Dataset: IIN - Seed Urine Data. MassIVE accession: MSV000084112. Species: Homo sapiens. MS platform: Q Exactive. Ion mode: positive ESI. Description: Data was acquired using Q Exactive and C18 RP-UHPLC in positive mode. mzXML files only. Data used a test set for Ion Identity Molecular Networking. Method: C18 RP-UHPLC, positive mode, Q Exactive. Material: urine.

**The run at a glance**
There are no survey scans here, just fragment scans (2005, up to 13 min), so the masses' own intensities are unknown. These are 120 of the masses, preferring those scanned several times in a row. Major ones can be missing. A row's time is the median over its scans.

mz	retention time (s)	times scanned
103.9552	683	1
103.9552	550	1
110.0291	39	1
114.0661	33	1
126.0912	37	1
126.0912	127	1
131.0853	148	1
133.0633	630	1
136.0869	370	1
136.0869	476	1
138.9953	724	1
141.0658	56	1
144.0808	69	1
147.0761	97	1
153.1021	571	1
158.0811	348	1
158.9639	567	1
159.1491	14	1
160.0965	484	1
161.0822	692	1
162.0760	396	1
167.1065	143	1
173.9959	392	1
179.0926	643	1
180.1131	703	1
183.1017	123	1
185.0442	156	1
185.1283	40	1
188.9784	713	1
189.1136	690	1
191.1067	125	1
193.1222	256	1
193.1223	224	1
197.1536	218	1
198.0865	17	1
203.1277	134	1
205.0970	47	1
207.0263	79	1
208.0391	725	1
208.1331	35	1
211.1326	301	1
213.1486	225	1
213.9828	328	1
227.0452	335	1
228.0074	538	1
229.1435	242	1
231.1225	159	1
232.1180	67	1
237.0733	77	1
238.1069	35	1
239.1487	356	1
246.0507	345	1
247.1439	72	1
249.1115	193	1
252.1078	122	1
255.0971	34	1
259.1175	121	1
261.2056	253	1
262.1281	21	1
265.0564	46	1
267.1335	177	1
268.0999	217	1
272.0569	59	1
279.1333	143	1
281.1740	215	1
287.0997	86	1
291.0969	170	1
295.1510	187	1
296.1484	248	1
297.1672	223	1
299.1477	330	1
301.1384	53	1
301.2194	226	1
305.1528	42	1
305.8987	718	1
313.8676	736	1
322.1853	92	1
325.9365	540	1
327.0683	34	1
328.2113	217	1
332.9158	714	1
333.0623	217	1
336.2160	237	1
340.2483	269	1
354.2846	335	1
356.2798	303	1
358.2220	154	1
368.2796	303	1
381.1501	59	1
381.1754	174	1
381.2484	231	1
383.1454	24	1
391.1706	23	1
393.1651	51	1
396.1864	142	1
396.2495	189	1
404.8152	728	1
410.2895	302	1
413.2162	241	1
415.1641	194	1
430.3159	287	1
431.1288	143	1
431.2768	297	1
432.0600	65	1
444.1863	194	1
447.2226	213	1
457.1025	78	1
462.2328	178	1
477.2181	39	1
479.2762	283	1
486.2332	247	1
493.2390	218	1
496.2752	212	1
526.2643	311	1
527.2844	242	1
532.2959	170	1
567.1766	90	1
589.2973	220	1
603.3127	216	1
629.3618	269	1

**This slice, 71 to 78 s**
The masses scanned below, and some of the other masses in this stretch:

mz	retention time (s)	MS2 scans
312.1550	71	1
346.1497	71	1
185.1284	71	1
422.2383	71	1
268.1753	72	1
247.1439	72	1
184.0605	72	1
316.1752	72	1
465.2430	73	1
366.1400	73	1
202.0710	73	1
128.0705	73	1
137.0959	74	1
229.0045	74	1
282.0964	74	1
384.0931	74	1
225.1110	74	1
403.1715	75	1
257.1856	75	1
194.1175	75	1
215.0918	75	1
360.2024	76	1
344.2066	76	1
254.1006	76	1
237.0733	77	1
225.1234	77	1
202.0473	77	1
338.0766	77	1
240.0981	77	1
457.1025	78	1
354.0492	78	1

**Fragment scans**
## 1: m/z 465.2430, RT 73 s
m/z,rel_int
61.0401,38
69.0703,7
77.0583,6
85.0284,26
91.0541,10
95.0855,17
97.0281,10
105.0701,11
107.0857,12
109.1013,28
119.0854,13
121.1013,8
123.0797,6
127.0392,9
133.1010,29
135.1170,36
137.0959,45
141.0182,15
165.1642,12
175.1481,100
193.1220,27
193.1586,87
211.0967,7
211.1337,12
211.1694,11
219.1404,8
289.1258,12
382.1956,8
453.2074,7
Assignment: By mass alone: 165.1642 C12H21+, 141.0182 C6H5O4+, 137.0959 C9H13O+, 135.1170 C10H15+, 133.1010 C10H13+, 127.0392 C6H7O3+, 121.1013 C9H13+, 119.0854 C9H11+, 109.1013 C8H13+, 107.0857 C8H11+, 105.0701 C8H9+, 97.0281 C5H5O2+, 95.0855 C7H11+, 91.0541 C7H7+, 85.0284 C4H5O2+, 69.0703 C5H9+. Formula candidates: C20H37N2O10+ 0.22. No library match.

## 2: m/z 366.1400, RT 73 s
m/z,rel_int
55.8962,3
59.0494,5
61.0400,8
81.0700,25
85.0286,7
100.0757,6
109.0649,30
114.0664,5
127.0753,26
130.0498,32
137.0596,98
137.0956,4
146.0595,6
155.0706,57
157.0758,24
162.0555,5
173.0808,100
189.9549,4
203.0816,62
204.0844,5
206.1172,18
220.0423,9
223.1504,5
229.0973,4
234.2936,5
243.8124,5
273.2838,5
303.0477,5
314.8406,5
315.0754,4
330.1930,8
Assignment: Tentative composition C14H24NO10+.
Assigned peaks:
  m/z 206.1172 C12H16NO2+
  m/z 173.0808 C8H13O4+
  m/z 162.0555 C9H8NO2+
  m/z 155.0706 C8H11O3+
  m/z 137.0956 C9H13O+
  m/z 137.0596 C8H9O2+
  m/z 127.0753 C7H11O2+
  m/z 109.0649 C7H9O+
  m/z 85.0286 C4H5O2+
  m/z 81.0700 C6H9+
  m/z 59.0494 C3H7O+

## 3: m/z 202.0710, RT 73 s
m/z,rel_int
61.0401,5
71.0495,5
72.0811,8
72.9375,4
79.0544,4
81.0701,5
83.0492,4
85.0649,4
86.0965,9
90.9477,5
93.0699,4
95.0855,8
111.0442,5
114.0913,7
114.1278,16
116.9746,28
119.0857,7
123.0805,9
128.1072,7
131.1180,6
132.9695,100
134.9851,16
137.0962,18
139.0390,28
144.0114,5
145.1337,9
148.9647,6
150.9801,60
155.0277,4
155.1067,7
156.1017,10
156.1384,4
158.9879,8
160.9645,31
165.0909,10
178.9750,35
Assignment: The ion is C8H12NO5+. Another ion of the same compound would help confirm this. Much of the strong signal is not assigned to this ion.

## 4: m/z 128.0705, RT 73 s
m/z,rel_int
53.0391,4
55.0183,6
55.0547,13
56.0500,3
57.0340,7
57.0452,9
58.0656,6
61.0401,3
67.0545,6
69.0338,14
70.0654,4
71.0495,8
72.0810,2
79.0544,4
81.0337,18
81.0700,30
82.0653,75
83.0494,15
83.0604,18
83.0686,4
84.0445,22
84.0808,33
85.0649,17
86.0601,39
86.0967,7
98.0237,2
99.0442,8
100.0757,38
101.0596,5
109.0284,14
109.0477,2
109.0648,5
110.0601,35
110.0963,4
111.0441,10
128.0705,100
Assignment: The ion is C6H10NO2+.
Assigned peaks:
  m/z 128.0705 C6H10NO2+ (precursor)
  m/z 111.0441 C6H7O2+ (NH3 lost)
  m/z 110.0601 C6H8NO+ (H2O lost)
  m/z 101.0596 C5H9O2+ (HCN lost)
  m/z 100.0757 C5H10NO+ (CO lost)
  m/z 99.0442 C5H7O2+ (CH3N lost)
  m/z 86.0601 C4H8NO+ (C2H2O lost)
  m/z 85.0649 C5H9O+ (HNCO lost)
  m/z 84.0808 C5H10N+ (CO2 lost)
  m/z 84.0445 C4H6NO+ (C2H4O lost)
  m/z 83.0494 C5H7O+ (CH3NO lost)
  m/z 82.0653 C5H8N+ (CH2O2 lost)
  m/z 81.0337 C5H5O+ (CH5NO lost)
  m/z 71.0495 C4H7O+ (C2H3NO lost)
  m/z 70.0654 C4H8N+ (C2H2O2 lost)
  m/z 69.0338 C4H5O+ (C2H5NO lost)
  m/z 67.0545 C5H7+ (CH3NO2 lost)
  m/z 58.0656 C3H8N+ (C3H2O2 lost)
  m/z 57.0340 C3H5O+ (C3H5NO lost)
  m/z 55.0547 C4H7+ (C2H3NO2 lost)
  m/z 55.0183 C3H3O+ (C3H7NO lost)
  m/z 53.0391 C4H5+ (C2H5NO2 lost)

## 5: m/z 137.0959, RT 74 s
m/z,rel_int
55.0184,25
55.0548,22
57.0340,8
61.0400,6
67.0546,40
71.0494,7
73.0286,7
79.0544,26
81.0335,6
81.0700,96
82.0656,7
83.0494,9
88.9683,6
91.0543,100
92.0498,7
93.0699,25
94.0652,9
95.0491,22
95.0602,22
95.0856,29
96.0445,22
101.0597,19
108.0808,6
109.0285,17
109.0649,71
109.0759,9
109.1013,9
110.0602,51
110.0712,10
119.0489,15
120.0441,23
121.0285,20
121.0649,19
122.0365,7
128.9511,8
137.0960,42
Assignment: The ion is C9H13O+. This scan alone may not settle the call.
Assigned peaks:
  m/z 137.0960 C9H13O+ (precursor)
  m/z 121.0649 C8H9O+ (CH4 lost)
  m/z 109.1013 C8H13+ (CO lost)
  m/z 109.0649 C7H9O+ (C2H4 lost)
  m/z 95.0856 C7H11+ (C2H2O lost)
  m/z 95.0491 C6H7O+ (C3H6 lost)
  m/z 93.0699 C7H9+ (C2H4O lost)
  m/z 91.0543 C7H7+ (C2H6O lost)
  m/z 83.0494 C5H7O+ (C4H6 lost)
  m/z 81.0700 C6H9+ (C3H4O lost)
  m/z 81.0335 C5H5O+ (C4H8 lost)
  m/z 79.0544 C6H7+ (C3H6O lost)
  m/z 71.0494 C4H7O+ (C5H6 lost)
  m/z 67.0546 C5H7+ (C4H6O lost)
  m/z 57.0340 C3H5O+ (C6H8 lost)
  m/z 55.0548 C4H7+ (C5H6O lost)
  m/z 55.0184 C3H3O+ (C6H10 lost)

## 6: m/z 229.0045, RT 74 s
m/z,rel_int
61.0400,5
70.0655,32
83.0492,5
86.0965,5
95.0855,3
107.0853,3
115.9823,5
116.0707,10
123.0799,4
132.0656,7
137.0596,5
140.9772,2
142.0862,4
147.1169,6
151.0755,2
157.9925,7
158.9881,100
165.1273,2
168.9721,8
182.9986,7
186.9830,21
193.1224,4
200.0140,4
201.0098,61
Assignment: Precursor loses CO to 201.0098. Formula: undetermined. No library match.

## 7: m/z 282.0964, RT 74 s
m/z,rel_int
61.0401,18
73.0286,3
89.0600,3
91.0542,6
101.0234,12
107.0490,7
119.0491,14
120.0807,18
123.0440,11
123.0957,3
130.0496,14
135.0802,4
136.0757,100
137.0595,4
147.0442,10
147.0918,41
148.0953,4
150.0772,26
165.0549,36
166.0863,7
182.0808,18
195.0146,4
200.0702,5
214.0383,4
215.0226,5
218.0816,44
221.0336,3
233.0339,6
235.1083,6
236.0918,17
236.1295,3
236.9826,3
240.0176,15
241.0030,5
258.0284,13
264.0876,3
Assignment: Likely O=C(O)CCC(=O)NC(Cc1ccc(O)cc1)C(=O)O (C13H15NO6, [M+H]+).
Chance of each structure for C13H15NO6 [M+H]+:
  O=C(O)CCC(=O)NC(Cc1ccc(O)cc1)C(=O)O (0.70)
  something else (0.30)
Assigned peaks:
  m/z 236.0918 C12H14NO4+ (CH2O2 lost)
  m/z 218.0816 C12H12NO3+ (CH2O2 + H2O lost)
  m/z 200.0702 C12H10NO2+
  m/z 182.0808 C9H12NO3+ (piece *NC(Cc1ccc(O)cc1)C(=O)O)
  m/z 166.0863 C9H12NO2+
  m/z 165.0549 C9H9O3+ (piece *C(Cc1ccc(O)cc1)C(=O)O)
  m/z 147.0442 C9H7O2+
  m/z 136.0757 C8H10NO+ tyrosine immonium
  m/z 130.0496 C5H8NO3+
  m/z 123.0440 C7H7O2+
  m/z 120.0807 C8H10N+ phenylalanine immonium
  m/z 119.0491 C8H7O+
  m/z 107.0490 C7H7O+ hydroxybenzyl
  m/z 101.0234 C4H5O3+ (piece *C(=O)CCC(=O)O)
  m/z 91.0542 C7H7+ benzyl/tropylium

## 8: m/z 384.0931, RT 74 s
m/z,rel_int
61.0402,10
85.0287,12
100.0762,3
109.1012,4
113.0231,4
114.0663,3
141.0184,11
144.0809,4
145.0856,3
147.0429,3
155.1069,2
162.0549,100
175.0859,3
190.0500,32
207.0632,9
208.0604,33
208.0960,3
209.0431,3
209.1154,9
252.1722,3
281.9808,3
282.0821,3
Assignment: Likely formula C16H17NO10 ([M+H]+, ion C16H18NO10+). Likely class: Organooxygen compounds.
Assigned peaks:
  m/z 208.0604 C10H10NO4+
  m/z 190.0500 C10H8NO3+
  m/z 162.0549 C9H8NO2+
  m/z 144.0809 C10H10N+
  m/z 141.0184 C6H5O4+
  m/z 85.0287 C4H5O2+

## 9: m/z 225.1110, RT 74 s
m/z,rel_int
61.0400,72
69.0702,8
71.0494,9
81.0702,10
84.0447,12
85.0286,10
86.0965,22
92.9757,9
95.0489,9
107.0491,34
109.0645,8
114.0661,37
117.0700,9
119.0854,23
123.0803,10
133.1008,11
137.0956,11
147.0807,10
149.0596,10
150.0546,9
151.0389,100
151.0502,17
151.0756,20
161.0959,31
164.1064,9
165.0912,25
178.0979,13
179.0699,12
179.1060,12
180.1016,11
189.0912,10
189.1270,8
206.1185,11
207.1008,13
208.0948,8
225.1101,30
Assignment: Precursor loses H2O to 207.1008, CH2O2 to 179.1060, C2H4O2 to 165.0912, CH2O2 + H2O to 161.0959. By mass alone: 165.0912 C10H13O2+, 151.0756 C9H11O2+, 150.0546 C8H8NO2+, 137.0956 C9H13O+, 133.1008 C10H13+, 123.0803 C8H11O+, 119.0854 C9H11+, 117.0700 C9H9+, 114.0661 C4H8N3O+, 109.0645 C7H9O+, 107.0491 C7H7O+, 95.0489 C6H7O+, 86.0965 C5H12N+, 85.0286 C4H5O2+, 81.0702 C6H9+, 71.0494 C4H7O+, 69.0702 C5H9+. Possible markers: 86.0965 (leucine or isoleucine immonium). Formula: undetermined. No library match.

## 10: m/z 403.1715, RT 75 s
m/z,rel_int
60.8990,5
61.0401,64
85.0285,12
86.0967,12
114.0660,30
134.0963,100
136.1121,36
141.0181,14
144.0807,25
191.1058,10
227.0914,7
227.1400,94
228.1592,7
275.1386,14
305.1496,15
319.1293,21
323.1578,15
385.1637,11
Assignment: Precursor loses C6H8O6 to 227.1400. By mass alone: 144.0807 C10H10N+, 141.0181 C6H5O4+, 136.1121 C9H14N+, 134.0963 C9H12N+, 114.0660 C4H8N3O+, 86.0967 C5H12N+, 85.0285 C4H5O2+. Formula: undetermined. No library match.

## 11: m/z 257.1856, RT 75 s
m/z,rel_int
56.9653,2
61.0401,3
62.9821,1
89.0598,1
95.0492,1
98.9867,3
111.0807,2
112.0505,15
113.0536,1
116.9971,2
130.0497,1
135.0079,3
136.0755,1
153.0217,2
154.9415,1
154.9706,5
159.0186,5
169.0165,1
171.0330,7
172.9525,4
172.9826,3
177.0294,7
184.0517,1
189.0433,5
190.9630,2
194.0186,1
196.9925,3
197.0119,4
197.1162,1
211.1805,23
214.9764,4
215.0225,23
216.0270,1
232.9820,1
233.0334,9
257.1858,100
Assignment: The ion is C13H25N2O3+. This scan alone may not settle the call.

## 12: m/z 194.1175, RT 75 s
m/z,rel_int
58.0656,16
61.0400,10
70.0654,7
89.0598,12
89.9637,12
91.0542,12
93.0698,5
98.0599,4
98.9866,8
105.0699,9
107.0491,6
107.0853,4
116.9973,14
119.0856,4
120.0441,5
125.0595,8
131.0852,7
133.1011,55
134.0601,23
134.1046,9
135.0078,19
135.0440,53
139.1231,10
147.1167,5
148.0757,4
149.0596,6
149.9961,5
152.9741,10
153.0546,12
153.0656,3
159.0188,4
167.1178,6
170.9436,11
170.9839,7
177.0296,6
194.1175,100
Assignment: Likely formula C11H15NO2 ([M+H]+, ion C11H16NO2+).
Assigned peaks:
  m/z 194.1175 C11H16NO2+ (precursor)
  m/z 149.0596 C9H9O2+ (C2H7N lost)
  m/z 148.0757 C9H10NO+ (C2H6O lost)
  m/z 135.0440 C8H7O2+ (C3H9N lost)
  m/z 134.0601 C8H8NO+ (C3H8O lost)
  m/z 133.1011 C10H13+ (CH3NO2 lost)
  m/z 131.0852 C10H11+ (CH5NO2 lost)
  m/z 125.0595 C7H9O2+ (C4H7N lost)
  m/z 120.0441 C7H6NO+ (C4H10O lost)
  m/z 119.0856 C9H11+ (C2H5NO2 lost)
  m/z 107.0853 C8H11+ (C3H5NO2 lost)
  m/z 107.0491 C7H7O+ (C4H9NO lost)
  m/z 105.0699 C8H9+ (C3H7NO2 lost)
  m/z 98.0599 C5H8NO+ (C6H8O lost)
  m/z 93.0698 C7H9+
  m/z 91.0542 C7H7+
  m/z 70.0654 C4H8N+
  m/z 58.0656 C3H8N+

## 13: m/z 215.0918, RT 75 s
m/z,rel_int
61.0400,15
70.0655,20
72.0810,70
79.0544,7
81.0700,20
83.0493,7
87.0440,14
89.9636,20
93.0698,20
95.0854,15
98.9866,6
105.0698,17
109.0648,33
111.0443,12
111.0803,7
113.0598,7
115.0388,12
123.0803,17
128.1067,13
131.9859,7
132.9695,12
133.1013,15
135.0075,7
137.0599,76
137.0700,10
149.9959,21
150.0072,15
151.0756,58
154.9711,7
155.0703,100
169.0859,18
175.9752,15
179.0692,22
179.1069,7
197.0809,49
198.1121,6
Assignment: Precursor loses H2O to 197.0809, CH2O2 to 169.0859, C2H4O2 to 155.0703, CH2O2 + H2O to 151.0756. By mass alone: 155.0703 C8H11O3+, 151.0756 C9H11O2+, 137.0599 C8H9O2+, 123.0803 C8H11O+, 115.0388 C5H7O3+, 113.0598 C6H9O2+, 111.0803 C7H11O+, 111.0443 C6H7O2+, 109.0648 C7H9O+, 105.0698 C8H9+, 95.0854 C7H11+, 93.0698 C7H9+, 87.0440 C4H7O2+, 83.0493 C5H7O+, 81.0700 C6H9+, 79.0544 C6H7+, 72.0810 C4H10N+, 70.0655 C4H8N+. Possible markers: 70.0655 (proline immonium). Formula: undetermined. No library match.

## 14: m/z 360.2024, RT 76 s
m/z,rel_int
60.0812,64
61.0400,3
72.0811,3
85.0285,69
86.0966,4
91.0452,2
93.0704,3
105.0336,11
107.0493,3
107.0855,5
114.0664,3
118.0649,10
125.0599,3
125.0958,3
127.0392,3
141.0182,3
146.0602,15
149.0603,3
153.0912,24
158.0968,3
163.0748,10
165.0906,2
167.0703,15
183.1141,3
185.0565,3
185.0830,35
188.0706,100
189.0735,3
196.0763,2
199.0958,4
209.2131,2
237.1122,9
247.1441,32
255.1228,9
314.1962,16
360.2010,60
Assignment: Tentative composition C17H30NO7+. This scan alone may not settle the call.
Assigned peaks:
  m/z 360.2010 C17H30NO7+ (precursor)
  m/z 314.1962 C16H28NO5+ (CH2O2 lost)
  m/z 255.1228 C13H19O5+
  m/z 188.0706 C11H10NO2+
  m/z 185.0830 C12H11NO+•
  m/z 167.0703 C9H11O3+
  m/z 163.0748 C10H11O2+
  m/z 153.0912 C9H13O2+
  m/z 146.0602 C9H8NO+
  m/z 118.0649 C8H8N+
  m/z 107.0855 C8H11+
  m/z 105.0336 C7H5O+
  m/z 86.0966 C5H12N+
  m/z 85.0285 C4H5O2+
  m/z 60.0812 C3H10N+

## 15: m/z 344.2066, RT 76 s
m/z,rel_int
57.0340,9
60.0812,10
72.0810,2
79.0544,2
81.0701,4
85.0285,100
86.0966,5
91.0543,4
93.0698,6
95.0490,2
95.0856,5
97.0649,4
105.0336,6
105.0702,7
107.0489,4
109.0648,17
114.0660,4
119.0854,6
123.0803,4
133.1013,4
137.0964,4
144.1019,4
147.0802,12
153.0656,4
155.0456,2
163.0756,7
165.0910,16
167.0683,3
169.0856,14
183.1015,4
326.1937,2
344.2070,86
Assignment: acylcarnitine; CAR 10:2;O2; C17H29NO6; [M+H]+.
Assigned peaks:
  m/z 344.2070 C17H30NO6+ (precursor)
  m/z 169.0856 C9H13O3+
  m/z 165.0910 C10H13O2+
  m/z 163.0756 C10H11O2+
  m/z 147.0802 C10H11O+
  m/z 144.1019 C7H14NO2+
  m/z 137.0964 C9H13O+
  m/z 123.0803 C8H11O+
  m/z 119.0854 C9H11+
  m/z 109.0648 C7H9O+
  m/z 105.0702 C8H9+
  m/z 105.0336 C7H5O+
  m/z 95.0856 C7H11+
  m/z 93.0698 C7H9+
  m/z 86.0966 C5H12N+
  m/z 85.0285 C4H5O2+
  m/z 81.0701 C6H9+
  m/z 60.0812 C3H10N+
  m/z 57.0340 C3H5O+

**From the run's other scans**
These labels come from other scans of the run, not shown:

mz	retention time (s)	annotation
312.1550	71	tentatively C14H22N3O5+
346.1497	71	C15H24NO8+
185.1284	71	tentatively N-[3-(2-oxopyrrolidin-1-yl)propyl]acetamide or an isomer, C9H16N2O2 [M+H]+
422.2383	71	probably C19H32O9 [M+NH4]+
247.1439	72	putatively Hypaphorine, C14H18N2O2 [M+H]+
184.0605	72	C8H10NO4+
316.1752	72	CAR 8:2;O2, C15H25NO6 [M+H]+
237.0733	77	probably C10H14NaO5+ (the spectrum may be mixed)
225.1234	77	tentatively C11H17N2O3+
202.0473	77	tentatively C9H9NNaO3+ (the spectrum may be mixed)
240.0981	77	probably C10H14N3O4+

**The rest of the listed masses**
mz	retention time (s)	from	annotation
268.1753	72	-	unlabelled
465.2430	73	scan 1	unlabelled
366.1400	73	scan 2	tentatively C14H24NO10+
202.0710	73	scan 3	probably C8H12NO5+ (the spectrum may be mixed)
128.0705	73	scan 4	C6H10NO2+
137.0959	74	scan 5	probably C9H13O+
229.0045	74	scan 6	unlabelled
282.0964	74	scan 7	likely O=C(O)CCC(=O)NC(Cc1ccc(O)cc1)C(=O)O, C13H15NO6 [M+H]+
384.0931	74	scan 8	probably C16H17NO10 [M+H]+
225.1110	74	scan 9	unlabelled
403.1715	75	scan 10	unlabelled
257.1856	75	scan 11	probably C13H25N2O3+
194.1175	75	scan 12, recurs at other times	probably C11H15NO2 [M+H]+ (perhaps background, or a peak's tail)
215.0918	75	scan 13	unlabelled
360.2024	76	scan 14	tentatively C17H30NO7+
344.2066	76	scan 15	CAR 10:2;O2, C17H29NO6 [M+H]+
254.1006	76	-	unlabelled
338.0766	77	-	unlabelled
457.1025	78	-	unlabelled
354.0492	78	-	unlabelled